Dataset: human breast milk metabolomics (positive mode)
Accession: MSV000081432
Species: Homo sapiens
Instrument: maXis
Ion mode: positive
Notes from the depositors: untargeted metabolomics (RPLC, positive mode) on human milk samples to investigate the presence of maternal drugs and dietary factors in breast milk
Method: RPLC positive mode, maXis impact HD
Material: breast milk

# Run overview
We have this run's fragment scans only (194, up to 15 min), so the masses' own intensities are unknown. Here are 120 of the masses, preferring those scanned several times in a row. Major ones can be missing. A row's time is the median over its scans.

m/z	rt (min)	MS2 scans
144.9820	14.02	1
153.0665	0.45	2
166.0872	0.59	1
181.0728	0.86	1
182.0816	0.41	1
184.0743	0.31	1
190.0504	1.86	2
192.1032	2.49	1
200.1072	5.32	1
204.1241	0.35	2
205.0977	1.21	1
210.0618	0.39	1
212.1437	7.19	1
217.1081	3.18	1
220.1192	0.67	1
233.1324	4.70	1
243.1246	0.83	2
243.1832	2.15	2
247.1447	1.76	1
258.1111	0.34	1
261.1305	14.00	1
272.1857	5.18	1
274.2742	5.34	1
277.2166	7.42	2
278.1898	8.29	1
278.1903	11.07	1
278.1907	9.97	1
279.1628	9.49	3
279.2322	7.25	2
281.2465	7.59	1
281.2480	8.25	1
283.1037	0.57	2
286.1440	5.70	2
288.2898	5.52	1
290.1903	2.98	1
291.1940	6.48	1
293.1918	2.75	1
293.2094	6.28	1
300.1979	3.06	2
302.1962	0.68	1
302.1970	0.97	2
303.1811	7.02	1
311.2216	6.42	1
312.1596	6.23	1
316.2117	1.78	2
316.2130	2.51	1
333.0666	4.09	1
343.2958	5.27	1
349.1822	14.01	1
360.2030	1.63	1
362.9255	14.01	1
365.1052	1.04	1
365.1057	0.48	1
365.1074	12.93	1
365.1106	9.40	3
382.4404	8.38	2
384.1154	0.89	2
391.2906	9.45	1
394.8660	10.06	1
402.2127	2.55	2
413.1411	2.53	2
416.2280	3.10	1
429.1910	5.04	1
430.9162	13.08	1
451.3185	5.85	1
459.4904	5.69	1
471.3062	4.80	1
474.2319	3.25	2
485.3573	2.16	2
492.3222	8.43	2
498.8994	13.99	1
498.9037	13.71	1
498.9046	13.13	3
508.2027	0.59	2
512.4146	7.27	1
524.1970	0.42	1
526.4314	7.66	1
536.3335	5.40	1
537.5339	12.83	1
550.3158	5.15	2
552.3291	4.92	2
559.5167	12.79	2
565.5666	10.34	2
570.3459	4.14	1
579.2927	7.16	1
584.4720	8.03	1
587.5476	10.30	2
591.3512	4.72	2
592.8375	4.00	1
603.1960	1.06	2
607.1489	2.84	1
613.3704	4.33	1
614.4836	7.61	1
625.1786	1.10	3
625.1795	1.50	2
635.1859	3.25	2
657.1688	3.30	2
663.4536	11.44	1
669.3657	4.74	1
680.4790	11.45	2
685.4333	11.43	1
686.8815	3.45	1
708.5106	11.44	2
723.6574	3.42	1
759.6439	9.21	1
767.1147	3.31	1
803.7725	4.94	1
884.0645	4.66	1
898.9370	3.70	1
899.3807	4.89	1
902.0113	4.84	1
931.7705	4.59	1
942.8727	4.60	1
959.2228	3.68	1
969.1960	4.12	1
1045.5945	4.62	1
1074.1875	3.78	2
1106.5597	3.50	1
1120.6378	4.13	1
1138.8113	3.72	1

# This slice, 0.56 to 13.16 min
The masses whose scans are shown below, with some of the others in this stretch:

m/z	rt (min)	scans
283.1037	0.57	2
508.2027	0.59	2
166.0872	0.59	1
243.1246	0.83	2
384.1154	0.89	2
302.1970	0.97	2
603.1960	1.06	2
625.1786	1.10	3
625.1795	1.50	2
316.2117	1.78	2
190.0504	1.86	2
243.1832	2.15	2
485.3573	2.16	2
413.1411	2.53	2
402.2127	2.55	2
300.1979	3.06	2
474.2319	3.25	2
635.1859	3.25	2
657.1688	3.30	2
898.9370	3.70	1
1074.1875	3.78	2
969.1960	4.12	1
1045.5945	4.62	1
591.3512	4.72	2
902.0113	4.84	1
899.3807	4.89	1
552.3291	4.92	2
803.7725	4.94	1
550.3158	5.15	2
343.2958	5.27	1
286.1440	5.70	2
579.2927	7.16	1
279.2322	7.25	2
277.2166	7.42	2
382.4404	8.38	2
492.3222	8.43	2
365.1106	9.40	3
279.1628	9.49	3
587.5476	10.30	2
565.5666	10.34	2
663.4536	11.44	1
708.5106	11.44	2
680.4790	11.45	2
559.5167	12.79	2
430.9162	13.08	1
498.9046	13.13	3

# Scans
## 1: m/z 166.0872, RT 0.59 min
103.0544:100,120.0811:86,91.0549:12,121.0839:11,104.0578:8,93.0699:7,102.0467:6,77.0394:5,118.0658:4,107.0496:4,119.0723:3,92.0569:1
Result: Tentatively Phenylalanine, NC(Cc1ccccc1)C(=O)O (C9H11NO2, [M+H]+).
Peak assignments:
  120.0811 = C8H10N+ (loss of CH2O2)
  118.0658 = C8H8N+ (loss of CH4O2)
  107.0496 = C7H7O+ (loss of C2H5NO)
  103.0544 = C8H7+ (loss of CH5NO2)
  93.0699 = C7H9+ (loss of C2H3NO2)
  91.0549 = C7H7+ (loss of C2H5NO2)
  77.0394 = C6H5+ (loss of C3H7NO2)
Structure candidates for C9H11NO2 [M+H]+, most likely first:
  Phenylalanine, NC(Cc1ccccc1)C(=O)O, p=0.68
  something else, p=0.32

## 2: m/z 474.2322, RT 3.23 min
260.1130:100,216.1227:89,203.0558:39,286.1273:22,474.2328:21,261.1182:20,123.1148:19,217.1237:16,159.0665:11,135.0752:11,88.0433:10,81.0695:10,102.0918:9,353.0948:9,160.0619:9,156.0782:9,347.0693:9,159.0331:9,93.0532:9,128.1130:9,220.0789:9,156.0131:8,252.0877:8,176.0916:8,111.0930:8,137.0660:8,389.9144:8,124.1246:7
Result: Low-mass fragments fit 111.0930 C6H11N2+, 93.0532 C3H9O3+. Formula candidates: C20H37NNaO10+ 0.09.

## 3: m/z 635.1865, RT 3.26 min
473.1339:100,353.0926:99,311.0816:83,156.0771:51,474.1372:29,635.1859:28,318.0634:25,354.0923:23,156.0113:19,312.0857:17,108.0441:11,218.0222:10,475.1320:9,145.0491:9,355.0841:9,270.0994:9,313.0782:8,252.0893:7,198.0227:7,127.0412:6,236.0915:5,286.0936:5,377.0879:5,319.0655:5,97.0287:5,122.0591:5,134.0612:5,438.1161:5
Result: Likely COc1cc(NS(=O)(=O)c2ccc(NC3OC(CO)C(OC4OC(CO)C(O)C(O)C4O)C(O)C3O)cc2)nc(OC)n1 or a close isomer (C24H34N4O14S, [M+H]+).
Peak assignments:
  635.1859 = C24H35N4O14S+ (precursor)
  311.0816 = C12H15N4O4S+
  236.0915 = C12H14NO4+
  198.0227 = C8H8NO3S+
  156.0771 = C6H10N3O2+
  156.0113 = C6H6NO2S+
  145.0491 = C6H9O4+
  134.0612 = C8H8NO+
  108.0441 = C6H6NO+
  97.0287 = C5H5O2+

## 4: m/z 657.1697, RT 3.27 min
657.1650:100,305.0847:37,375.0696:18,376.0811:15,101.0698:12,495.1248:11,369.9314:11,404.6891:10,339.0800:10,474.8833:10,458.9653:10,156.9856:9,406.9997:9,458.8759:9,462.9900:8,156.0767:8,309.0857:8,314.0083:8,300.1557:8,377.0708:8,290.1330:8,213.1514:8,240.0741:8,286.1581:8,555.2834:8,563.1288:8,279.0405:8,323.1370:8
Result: Elutes with scan 3, and the two masses fit one molecule, C24H34N4O14S, as [M+H]+ there and [M+Na]+ here. [M+Na]+ of C24H34N4O14S; a weak lead is COc1cc(NS(=O)(=O)c2ccc(NC3OC(CO)C(OC4OC(CO)C(O)C(O)C4O)C(O)C3O)cc2)nc(OC)n1 or something close to it. This ion alone may not settle the call.
Peak assignments:
  657.1650 = C24H34N4NaO14S+ (precursor)
  369.9314 = C6H5NNaO14S+
  156.9856 = C2H2N2NaO5+
  156.0767 = C6H10N3O2+
  101.0698 = C4H9N2O+

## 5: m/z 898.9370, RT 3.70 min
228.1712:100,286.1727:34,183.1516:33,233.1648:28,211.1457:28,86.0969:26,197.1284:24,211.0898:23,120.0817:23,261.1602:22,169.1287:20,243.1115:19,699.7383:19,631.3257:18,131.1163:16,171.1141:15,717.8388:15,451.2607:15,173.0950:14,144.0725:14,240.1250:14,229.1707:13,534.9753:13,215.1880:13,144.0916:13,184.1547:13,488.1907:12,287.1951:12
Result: Low-mass fragments fit 120.0817 C8H10N+, 86.0969 C5H12N+.

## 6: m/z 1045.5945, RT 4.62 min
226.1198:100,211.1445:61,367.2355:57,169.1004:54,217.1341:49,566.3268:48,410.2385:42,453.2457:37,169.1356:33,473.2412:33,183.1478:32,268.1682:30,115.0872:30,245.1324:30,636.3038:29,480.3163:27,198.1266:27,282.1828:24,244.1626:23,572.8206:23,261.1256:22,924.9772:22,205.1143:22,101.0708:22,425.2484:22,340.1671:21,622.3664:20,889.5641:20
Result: Low-mass fragments fit 169.1356 C9H17N2O+, 115.0872 C5H11N2O+, 101.0708 C4H9N2O+.

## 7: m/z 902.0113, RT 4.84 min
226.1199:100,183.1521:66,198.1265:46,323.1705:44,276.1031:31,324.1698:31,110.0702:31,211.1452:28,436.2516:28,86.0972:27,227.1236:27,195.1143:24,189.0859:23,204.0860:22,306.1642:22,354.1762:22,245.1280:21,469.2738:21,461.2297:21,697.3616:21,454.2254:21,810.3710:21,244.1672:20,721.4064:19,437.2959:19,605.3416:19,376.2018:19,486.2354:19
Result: Low-mass fragments fit 86.0972 C5H12N+.

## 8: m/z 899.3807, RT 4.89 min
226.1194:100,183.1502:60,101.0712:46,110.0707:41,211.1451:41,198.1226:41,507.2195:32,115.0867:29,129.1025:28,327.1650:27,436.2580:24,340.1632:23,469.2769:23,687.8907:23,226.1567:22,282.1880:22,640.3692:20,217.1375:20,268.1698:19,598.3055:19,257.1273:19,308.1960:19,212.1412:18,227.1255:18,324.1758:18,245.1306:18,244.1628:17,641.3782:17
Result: Low-mass fragments fit 115.0867 C5H11N2O+, 101.0712 C4H9N2O+.

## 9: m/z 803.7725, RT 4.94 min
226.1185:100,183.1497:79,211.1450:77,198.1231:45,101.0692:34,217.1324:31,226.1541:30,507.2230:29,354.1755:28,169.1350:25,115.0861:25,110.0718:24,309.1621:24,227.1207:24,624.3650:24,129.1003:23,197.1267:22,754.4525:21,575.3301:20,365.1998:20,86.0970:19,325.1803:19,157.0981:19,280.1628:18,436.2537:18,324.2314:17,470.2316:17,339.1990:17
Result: Low-mass fragments fit 115.0861 C5H11N2O+, 86.0970 C5H12N+.

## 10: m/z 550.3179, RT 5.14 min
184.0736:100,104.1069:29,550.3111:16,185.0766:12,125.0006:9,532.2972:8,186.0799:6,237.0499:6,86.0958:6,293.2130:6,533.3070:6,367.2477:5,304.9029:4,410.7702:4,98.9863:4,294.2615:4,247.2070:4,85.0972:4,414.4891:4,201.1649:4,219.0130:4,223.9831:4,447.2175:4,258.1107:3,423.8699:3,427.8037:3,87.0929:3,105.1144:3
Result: Tentative composition C26H49NO9P+. This scan alone may not settle the call.
Peak assignments:
  550.3111 = C26H49NO9P+ (precursor)
  367.2477 = C21H35O5+ (loss of C5H14NO4P)
  293.2130 = C18H29O3+
  184.0736 = C5H15NO4P+
  125.0006 = C2H6O4P+
  104.1069 = C5H14NO+
  86.0958 = C5H12N+

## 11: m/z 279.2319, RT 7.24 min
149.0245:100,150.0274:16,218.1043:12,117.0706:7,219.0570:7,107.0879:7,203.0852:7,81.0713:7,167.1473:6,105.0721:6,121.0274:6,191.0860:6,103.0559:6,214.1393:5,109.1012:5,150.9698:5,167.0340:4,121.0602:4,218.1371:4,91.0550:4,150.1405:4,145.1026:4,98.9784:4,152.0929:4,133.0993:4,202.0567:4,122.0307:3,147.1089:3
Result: Tentative composition C18H31O2+. This scan alone may not settle the call. Some main peaks are unassigned, so the spectrum may be mixed.

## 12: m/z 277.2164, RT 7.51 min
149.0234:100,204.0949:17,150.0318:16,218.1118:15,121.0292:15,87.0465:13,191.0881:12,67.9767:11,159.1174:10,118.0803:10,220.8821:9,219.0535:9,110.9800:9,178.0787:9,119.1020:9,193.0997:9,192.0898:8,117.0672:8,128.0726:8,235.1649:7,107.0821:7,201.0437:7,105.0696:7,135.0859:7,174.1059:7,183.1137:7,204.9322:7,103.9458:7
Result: Ion formula C18H29O2+; adduct and structure open. This scan alone may not settle the call. Some main peaks are unassigned, so the spectrum may be mixed.

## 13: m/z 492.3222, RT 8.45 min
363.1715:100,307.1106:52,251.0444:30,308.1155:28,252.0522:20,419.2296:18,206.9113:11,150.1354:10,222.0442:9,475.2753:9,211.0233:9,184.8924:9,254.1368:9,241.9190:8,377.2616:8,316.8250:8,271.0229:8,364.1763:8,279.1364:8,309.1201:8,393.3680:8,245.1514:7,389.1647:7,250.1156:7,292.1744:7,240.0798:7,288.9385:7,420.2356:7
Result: Tentative composition C30H42N3O3+.
Peak assignments:
  419.2296 = C26H31N2O3+ (loss of C4H11N)
  377.2616 = C25H33N2O+ (loss of C5H9NO2)
  363.1715 = C22H23N2O3+ (loss of C8H19N)
  307.1106 = C18H15N2O3+ (loss of C12H27N)
  279.1364 = C19H19O2+
  240.0798 = C18H10N+

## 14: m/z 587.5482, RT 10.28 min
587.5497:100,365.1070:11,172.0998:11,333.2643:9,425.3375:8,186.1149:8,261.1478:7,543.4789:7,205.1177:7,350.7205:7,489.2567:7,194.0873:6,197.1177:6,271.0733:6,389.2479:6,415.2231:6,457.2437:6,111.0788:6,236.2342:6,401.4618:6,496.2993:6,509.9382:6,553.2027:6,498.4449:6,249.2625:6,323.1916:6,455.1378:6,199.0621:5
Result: Ion formula C36H72N2NaO2+; adduct and structure open. This ion alone may not settle the call.

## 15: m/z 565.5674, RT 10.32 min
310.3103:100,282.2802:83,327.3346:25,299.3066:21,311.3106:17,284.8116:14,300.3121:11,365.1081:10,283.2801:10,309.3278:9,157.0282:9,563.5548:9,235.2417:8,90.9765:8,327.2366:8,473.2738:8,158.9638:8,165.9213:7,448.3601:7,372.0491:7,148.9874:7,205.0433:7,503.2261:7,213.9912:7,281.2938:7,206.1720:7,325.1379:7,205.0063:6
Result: Tentative composition C36H73N2O2+.
Peak assignments:
  327.3346 = C20H43N2O+
  310.3103 = C20H40NO+
  309.3278 = C20H41N2+
  299.3066 = C18H39N2O+
  282.2802 = C18H36NO+
  281.2938 = C18H37N2+
  235.2417 = C17H31+
Structure candidates for C36H72N2O2 [M+H]+, most likely first:
  N-[2-(hexadecanoylamino)ethyl]octadecanamide, CCCCCCCCCCCCCCCCCC(=O)NCCNC(=O)CCCCCCCCCCCCCCC, p=0.39
  N-[4-(hexadecanoylamino)butyl]hexadecanamide, CCCCCCCCCCCCCCCC(=O)NCCCCNC(=O)CCCCCCCCCCCCCCC, p=0.06
  something else, p=0.55

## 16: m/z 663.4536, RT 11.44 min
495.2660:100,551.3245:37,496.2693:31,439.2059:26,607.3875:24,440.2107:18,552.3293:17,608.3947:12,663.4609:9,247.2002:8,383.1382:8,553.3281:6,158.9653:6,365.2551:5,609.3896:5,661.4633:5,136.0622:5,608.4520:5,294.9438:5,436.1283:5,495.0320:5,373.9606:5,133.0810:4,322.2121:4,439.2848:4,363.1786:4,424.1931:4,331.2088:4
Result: Likely Tris(2,4-di-tert-butylphenyl)phosphate, CC(C)(C)c1ccc(OP(=O)(Oc2ccc(C(C)(C)C)cc2C(C)(C)C)Oc2ccc(C(C)(C)C)cc2C(C)(C)C)c(C(C)(C)C)c1 or a close isomer (C42H63O4P, [M+H]+). Likely class: Organic phosphoric acids and derivatives.
Peak assignments:
  663.4609 = C42H64O4P+ (precursor)
  607.3875 = C38H56O4P+ (loss of C4H8)
  551.3245 = C34H48O4P+ (loss of C8H16)
  495.2660 = C30H40O4P+ (loss of C12H24)
  439.2059 = C26H32O4P+
  383.1382 = C22H24O4P+
  363.1786 = C27H23O+
  331.2088 = C24H27O+
Structure candidates for C42H63O4P [M+H]+, most likely first:
  Tris(2,4-di-tert-butylphenyl)phosphate, CC(C)(C)c1ccc(OP(=O)(Oc2ccc(C(C)(C)C)cc2C(C)(C)C)Oc2ccc(C(C)(C)C)cc2C(C)(C)C)c(C(C)(C)C)c1, p=0.40
  something else, p=0.60

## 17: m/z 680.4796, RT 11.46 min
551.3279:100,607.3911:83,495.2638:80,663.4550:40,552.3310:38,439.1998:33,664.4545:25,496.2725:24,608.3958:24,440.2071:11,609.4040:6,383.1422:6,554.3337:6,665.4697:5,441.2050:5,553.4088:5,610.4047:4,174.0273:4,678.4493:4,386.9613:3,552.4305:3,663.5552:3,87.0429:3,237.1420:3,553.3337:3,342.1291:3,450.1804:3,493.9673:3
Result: Comes out with scan 16, and together they fit one molecule, C42H63O4P, as [M+H]+ there and [M+NH4]+ here. That would make the ion C42H67NO4P+.
Peak assignments:
  664.4545 = C41H63NO4P+ (loss of CH4)
  663.4550 = C42H64O4P+ (loss of NH3)
  610.4047 = C37H57NO4P+ (loss of C5H10)
  609.4040 = C38H58O4P+ (loss of C4H9N)
  607.3911 = C38H56O4P+ (loss of C4H11N)
  551.3279 = C34H48O4P+ (loss of C8H19N)
  495.2638 = C30H40O4P+ (loss of C12H27N)
  439.1998 = C26H32O4P+
  383.1422 = C22H24O4P+

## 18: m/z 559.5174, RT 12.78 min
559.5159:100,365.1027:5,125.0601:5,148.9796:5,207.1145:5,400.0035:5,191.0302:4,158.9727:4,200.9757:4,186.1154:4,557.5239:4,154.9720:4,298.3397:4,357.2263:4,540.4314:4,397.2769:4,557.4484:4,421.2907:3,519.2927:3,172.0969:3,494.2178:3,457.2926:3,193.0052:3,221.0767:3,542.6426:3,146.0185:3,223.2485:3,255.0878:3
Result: Tentative composition C34H68N2NaO2+. This ion alone may not settle the call.

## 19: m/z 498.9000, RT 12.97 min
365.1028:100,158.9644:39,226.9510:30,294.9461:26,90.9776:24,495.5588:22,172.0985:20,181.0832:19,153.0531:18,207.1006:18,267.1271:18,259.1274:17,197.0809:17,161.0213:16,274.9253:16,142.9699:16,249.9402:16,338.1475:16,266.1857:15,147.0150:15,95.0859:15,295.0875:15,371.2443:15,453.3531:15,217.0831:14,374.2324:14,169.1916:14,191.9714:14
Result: Low-mass fragments fit 95.0859 C7H11+.

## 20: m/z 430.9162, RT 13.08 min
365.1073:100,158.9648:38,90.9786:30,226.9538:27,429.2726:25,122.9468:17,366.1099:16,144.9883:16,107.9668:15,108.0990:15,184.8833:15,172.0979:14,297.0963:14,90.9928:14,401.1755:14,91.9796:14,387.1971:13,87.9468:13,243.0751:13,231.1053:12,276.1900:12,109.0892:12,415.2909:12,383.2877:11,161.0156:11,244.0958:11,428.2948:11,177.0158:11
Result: Unknown.

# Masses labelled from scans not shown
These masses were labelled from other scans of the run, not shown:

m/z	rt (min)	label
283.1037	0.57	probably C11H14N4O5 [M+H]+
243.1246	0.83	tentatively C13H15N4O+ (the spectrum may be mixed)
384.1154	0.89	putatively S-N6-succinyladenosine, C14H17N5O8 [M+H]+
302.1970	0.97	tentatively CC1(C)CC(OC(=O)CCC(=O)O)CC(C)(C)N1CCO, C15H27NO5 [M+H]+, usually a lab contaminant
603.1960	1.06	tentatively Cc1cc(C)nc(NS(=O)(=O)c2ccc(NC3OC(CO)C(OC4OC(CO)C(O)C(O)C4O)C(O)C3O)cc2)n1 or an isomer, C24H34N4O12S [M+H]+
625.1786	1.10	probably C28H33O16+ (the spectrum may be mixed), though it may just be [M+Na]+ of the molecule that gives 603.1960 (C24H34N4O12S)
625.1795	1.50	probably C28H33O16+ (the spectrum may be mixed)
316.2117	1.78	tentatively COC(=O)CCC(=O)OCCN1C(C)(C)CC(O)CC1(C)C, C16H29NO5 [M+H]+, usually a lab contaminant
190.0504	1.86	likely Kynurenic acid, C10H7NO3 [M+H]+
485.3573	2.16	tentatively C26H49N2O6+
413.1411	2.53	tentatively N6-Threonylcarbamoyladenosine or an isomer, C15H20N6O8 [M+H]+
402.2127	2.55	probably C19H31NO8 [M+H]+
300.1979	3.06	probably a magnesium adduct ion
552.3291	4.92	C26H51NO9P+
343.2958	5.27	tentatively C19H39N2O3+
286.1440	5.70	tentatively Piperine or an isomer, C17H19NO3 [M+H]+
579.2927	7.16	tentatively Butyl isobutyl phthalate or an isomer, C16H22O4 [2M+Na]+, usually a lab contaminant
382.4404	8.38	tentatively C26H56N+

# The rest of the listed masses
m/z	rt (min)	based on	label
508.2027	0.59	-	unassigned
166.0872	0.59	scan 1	tentatively Phenylalanine, C9H11NO2 [M+H]+
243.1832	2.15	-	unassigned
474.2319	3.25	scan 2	unassigned
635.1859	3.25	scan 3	likely COc1cc(NS(=O)(=O)c2ccc(NC3OC(CO)C(OC4OC(CO)C(O)C(O)C4O)C(O)C3O)cc2)nc(OC)n1 or an isomer, C24H34N4O14S [M+H]+
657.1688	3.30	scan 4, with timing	probably [M+Na]+ of the molecule that gives 635.1859 (C24H34N4O14S)
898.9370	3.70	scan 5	unassigned
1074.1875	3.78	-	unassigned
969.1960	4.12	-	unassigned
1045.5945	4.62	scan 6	unassigned
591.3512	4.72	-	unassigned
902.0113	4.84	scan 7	unassigned
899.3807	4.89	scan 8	unassigned
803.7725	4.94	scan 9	unassigned
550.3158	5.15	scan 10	tentatively C26H49NO9P+
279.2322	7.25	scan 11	tentatively C18H31O2+ (the spectrum may be mixed)
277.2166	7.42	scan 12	probably C18H29O2+ (the spectrum may be mixed)
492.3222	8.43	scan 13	tentatively C30H42N3O3+
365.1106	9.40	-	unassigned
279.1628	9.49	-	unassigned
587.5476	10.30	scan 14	probably C36H72N2NaO2+
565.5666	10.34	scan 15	tentatively C36H73N2O2+
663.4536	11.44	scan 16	likely Tris(2,4-di-tert-butylphenyl)phosphate or an isomer, C42H63O4P [M+H]+, usually a lab contaminant
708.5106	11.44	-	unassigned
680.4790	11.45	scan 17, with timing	probably [M+NH4]+ of the molecule that gives 663.4536 (likely Tris(2,4-di-tert-butylphenyl)phosphate or an isomer), usually a lab contaminant
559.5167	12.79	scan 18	tentatively C34H68N2NaO2+
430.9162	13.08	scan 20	unassigned
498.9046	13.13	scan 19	unassigned

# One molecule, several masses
- At 3.25 min, 2 masses probably come from one molecule, likely COc1cc(NS(=O)(=O)c2ccc(NC3OC(CO)C(OC4OC(CO)C(O)C(O)C4O)C(O)C3O)cc2)nc(OC)n1 or an isomer (C24H34N4O14S): 635.1859 [M+H]+ and 657.1688 [M+Na]+.
- At 11.44 min, 2 masses probably come from one molecule, likely Tris(2,4-di-tert-butylphenyl)phosphate or an isomer (C42H63O4P), usually a lab contaminant: 663.4536 [M+H]+ and 680.4790 [M+NH4]+.